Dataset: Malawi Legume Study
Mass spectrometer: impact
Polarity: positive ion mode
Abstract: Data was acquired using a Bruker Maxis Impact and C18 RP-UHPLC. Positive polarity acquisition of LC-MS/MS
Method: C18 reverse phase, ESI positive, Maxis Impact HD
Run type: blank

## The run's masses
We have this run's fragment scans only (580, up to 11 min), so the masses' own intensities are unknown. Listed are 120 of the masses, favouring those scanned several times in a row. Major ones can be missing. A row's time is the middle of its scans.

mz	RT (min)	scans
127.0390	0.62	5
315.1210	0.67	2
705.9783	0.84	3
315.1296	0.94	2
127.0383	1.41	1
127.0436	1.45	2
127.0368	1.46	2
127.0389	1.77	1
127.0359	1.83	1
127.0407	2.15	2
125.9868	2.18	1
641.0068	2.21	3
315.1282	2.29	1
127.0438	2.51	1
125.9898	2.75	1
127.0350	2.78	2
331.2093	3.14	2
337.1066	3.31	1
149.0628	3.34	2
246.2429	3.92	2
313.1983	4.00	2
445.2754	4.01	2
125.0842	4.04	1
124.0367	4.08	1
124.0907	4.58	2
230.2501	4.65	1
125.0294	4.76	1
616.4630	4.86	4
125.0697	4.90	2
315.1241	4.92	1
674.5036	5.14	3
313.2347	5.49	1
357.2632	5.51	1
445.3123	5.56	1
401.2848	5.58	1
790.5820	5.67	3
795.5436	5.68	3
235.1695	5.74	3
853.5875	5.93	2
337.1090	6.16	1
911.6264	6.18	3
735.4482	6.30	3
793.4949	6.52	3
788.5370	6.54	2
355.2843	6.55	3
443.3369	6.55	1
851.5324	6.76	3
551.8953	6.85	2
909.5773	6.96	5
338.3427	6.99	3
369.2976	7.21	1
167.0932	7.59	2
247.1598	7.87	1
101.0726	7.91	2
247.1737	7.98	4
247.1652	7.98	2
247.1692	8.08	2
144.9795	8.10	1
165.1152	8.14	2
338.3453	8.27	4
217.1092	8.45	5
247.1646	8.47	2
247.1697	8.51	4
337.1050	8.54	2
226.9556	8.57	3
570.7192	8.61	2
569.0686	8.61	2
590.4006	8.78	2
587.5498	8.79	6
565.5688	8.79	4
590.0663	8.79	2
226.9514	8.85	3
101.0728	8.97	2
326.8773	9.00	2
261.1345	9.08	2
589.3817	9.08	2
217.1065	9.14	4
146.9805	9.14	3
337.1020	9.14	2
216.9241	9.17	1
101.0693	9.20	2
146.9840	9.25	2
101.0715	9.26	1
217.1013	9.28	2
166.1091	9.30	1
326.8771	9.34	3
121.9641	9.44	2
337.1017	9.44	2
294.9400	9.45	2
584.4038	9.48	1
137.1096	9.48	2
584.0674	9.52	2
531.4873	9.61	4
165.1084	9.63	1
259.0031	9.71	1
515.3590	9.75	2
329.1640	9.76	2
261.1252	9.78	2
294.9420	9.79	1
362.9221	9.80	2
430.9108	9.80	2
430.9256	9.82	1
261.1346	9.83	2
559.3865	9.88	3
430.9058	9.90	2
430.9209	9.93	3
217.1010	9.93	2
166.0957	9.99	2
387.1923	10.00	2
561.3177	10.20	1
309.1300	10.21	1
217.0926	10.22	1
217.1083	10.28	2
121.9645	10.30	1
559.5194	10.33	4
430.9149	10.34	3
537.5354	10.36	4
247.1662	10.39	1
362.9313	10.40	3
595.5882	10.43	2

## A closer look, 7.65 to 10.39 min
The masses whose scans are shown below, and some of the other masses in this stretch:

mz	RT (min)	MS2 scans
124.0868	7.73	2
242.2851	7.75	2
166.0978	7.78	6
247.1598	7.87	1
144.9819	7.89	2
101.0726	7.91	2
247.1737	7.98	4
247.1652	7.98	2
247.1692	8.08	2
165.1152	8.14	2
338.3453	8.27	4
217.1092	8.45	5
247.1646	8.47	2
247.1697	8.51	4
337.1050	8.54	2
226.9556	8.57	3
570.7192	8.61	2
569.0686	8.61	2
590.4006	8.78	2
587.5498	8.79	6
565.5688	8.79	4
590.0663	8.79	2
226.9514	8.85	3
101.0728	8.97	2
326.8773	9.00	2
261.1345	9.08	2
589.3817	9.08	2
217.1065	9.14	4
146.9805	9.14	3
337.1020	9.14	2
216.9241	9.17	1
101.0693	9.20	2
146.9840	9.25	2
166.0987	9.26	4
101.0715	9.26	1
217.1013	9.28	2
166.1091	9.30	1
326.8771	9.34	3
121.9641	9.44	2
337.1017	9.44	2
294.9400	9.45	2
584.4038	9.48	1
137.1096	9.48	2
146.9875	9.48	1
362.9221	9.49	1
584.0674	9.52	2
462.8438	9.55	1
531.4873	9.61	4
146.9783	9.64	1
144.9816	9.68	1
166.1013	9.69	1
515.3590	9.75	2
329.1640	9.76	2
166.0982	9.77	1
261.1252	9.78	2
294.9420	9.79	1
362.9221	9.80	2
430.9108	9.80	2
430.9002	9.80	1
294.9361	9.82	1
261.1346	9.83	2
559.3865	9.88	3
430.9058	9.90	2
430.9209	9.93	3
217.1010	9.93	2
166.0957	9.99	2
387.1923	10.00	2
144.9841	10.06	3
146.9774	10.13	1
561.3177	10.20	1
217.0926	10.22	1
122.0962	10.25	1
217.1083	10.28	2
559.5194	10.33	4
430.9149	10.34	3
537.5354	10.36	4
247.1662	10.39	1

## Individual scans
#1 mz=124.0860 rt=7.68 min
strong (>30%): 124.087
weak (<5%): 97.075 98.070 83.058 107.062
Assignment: Ion formula probably C6H10N3+. A better scan would help confirm this.

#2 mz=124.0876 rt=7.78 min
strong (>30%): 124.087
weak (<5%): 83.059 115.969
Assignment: Ion formula probably C6H10N3+.

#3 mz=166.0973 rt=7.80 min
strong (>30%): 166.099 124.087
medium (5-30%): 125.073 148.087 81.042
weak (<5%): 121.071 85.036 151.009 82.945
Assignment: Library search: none. Formula candidates: C8H12N3O+ 0.78. If right, neutral C8H11N3O, [M+H]+. Precursor loses H2O to 148.087, C2H2O to 124.087.

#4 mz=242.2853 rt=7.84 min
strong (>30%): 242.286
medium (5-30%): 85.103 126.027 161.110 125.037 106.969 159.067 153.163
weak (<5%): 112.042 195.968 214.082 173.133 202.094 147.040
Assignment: Ion formula probably C16H36N+.

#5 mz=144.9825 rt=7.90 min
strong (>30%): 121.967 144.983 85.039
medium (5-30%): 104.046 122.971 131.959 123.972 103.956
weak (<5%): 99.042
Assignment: Ion formula probably C5H2N2NaS+. A better scan would help confirm this. Some main peaks are unassigned, so the spectrum may be mixed.

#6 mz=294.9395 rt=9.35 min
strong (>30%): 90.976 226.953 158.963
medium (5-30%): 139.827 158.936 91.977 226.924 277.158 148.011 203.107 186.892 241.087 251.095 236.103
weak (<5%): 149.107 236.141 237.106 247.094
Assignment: Reads as salt cluster ion.

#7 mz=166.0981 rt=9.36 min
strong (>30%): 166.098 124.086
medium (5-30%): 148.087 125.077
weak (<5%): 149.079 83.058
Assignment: Ion formula probably C8H12N3O+. A better scan would help confirm this.

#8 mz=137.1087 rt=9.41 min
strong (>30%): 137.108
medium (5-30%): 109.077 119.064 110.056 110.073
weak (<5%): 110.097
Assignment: Ion formula probably C8H13N2+. A better scan would help confirm this.

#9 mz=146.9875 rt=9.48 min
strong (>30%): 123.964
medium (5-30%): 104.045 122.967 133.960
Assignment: Reads as inorganic or metal-containing ion.

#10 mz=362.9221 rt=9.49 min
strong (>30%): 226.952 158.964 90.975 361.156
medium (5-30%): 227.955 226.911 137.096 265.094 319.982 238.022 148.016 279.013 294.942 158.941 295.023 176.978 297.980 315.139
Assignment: Reads as inorganic or metal-containing ion.

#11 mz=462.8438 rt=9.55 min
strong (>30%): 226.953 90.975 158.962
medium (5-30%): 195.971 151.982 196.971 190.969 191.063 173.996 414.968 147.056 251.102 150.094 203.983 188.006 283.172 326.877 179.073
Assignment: Reads as inorganic or metal-containing ion. A better scan would help confirm this.

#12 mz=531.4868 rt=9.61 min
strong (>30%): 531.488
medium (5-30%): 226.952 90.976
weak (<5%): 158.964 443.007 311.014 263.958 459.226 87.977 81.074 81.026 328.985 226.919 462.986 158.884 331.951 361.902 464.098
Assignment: The ion is C32H64N2NaO2+. This ion alone may not settle the call.

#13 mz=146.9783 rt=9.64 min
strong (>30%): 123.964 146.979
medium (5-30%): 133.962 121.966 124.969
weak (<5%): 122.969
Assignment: Reads as inorganic or metal-containing ion.

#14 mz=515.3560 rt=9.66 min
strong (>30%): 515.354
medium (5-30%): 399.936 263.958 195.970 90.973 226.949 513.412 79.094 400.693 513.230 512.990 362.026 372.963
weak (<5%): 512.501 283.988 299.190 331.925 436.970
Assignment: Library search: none. No confident formula.

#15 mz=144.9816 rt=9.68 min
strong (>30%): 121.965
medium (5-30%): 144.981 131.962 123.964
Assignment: Reads as inorganic or metal-containing ion.

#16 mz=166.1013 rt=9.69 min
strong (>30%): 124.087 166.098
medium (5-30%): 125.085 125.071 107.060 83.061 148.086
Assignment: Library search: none. No confident formula.

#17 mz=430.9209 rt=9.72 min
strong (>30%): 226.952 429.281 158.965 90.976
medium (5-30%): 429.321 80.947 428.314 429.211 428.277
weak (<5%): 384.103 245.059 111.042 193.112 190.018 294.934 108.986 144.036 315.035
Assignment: Reads as inorganic or metal-containing ion.

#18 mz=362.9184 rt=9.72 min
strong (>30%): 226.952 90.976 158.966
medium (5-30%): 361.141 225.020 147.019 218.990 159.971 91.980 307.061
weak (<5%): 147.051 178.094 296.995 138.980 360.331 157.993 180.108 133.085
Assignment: Reads as inorganic or metal-containing ion.

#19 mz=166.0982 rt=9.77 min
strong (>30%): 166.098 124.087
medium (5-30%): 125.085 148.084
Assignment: C8H12N3O+; most likely C8H11N3O as [M+H]+. No structure assigned. A better scan would help confirm this.

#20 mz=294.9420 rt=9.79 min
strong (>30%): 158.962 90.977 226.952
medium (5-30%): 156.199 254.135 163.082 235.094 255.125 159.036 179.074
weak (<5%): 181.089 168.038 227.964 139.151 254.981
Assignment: Reads as salt cluster ion.

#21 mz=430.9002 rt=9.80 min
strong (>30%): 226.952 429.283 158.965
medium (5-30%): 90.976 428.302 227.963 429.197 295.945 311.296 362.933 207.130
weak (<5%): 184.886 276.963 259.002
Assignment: Reads as inorganic or metal-containing ion.

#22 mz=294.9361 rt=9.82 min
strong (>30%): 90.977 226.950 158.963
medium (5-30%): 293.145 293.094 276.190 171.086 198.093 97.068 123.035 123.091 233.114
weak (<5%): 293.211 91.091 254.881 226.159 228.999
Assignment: Reads as salt cluster ion.

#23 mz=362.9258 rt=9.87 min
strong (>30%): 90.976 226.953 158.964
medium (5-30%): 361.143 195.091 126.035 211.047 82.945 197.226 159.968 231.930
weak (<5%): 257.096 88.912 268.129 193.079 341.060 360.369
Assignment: Reads as salt cluster ion.

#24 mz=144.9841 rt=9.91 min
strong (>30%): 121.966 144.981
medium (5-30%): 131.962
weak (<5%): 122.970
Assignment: Ion formula probably C5H2N2NaS+. A better scan would help confirm this. Some main peaks are unassigned, so the spectrum may be mixed.

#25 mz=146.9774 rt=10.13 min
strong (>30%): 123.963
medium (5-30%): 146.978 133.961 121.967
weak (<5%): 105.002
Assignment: Reads as inorganic or metal-containing ion.

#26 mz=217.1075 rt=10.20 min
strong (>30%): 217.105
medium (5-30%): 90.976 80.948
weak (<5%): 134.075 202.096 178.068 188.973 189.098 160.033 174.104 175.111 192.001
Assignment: Reads as inorganic or metal-containing ion. A better scan would help confirm this.

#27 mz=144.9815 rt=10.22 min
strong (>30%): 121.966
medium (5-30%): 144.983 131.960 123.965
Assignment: Reads as inorganic or metal-containing ion.

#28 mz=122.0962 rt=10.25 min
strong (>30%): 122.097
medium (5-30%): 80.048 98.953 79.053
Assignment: Ion formula probably C8H12N+. A better scan would help confirm this.

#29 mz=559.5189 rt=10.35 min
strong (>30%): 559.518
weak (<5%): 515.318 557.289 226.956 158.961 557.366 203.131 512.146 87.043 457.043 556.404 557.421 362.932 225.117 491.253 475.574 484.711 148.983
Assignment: Ion formula probably C34H68N2NaO2+. This ion alone may not settle the call.

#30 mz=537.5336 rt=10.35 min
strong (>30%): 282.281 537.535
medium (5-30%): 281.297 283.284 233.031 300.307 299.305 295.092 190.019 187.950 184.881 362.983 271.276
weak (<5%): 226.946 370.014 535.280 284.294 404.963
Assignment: Assigned product ions: 299.305 C18H39N2O+, 282.281 C18H36NO+, 281.297 C18H37N2+, 271.276 C16H35N2O+. Ion formula probably C34H69N2O2+.
Candidates for C34H68N2O2 [M+H]+, with the chance of each:
29% N-[2-(hexadecanoylamino)ethyl]hexadecanamide, CCCCCCCCCCCCCCCC(=O)NCCNC(=O)CCCCCCCCCCCCCCC
71% other

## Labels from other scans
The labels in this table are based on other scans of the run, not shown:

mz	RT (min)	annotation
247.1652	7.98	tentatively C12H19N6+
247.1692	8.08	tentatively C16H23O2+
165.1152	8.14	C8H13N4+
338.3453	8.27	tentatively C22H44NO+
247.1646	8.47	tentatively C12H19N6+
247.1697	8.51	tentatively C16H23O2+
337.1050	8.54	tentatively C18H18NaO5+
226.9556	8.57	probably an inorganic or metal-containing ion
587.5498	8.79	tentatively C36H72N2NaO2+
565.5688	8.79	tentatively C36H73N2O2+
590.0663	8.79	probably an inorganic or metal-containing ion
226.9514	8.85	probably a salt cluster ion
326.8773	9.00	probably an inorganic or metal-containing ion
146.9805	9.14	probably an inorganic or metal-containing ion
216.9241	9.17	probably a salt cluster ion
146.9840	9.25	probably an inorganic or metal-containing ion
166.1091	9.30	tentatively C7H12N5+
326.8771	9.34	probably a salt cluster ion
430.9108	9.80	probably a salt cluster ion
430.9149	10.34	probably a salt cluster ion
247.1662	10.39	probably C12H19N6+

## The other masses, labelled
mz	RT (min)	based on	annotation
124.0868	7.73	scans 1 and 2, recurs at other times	tentatively C6H10N3+ (perhaps background, or a peak's tail)
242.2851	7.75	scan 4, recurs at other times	tentatively C16H36N+ (perhaps background, or a peak's tail)
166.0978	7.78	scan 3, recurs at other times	unknown (perhaps background, or a peak's tail)
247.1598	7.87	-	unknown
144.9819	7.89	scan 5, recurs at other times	tentatively C5H2N2NaS+ (the spectrum may be mixed) (perhaps background, or a peak's tail)
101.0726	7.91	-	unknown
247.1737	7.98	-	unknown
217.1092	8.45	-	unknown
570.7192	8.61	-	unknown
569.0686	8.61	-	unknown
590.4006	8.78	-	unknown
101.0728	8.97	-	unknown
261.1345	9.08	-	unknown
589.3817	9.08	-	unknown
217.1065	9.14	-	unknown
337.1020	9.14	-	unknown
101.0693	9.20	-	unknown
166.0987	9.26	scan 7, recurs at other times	tentatively C8H12N3O+ (perhaps background, or a peak's tail)
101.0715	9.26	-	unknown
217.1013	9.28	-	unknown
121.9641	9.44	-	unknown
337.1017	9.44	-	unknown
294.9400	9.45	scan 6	probably a salt cluster ion
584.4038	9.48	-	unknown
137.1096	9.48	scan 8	tentatively C8H13N2+
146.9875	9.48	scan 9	probably an inorganic or metal-containing ion
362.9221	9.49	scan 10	probably an inorganic or metal-containing ion
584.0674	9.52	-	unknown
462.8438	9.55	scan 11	probably an inorganic or metal-containing ion
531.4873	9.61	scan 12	probably C32H64N2NaO2+
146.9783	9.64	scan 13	probably an inorganic or metal-containing ion
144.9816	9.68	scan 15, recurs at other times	probably an inorganic or metal-containing ion (perhaps background, or a peak's tail)
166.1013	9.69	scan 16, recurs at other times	unknown (perhaps background, or a peak's tail)
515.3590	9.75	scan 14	unknown
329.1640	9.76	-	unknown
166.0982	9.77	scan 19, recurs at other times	probably C8H11N3O [M+H]+ (perhaps background, or a peak's tail)
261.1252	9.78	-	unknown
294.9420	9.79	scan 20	probably a salt cluster ion
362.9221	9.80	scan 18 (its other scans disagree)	probably an inorganic or metal-containing ion
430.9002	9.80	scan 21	probably an inorganic or metal-containing ion
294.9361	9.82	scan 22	probably a salt cluster ion
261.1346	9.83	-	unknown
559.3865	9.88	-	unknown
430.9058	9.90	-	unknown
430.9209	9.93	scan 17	probably an inorganic or metal-containing ion
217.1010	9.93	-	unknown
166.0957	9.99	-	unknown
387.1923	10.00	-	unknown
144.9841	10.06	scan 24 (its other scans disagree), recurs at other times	tentatively C5H2N2NaS+ (the spectrum may be mixed) (perhaps background, or a peak's tail)
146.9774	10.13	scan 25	probably an inorganic or metal-containing ion
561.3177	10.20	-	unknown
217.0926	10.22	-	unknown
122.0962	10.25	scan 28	tentatively C8H12N+
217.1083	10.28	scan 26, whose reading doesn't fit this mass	unknown
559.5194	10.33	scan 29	tentatively C34H68N2NaO2+
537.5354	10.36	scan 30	tentatively C34H69N2O2+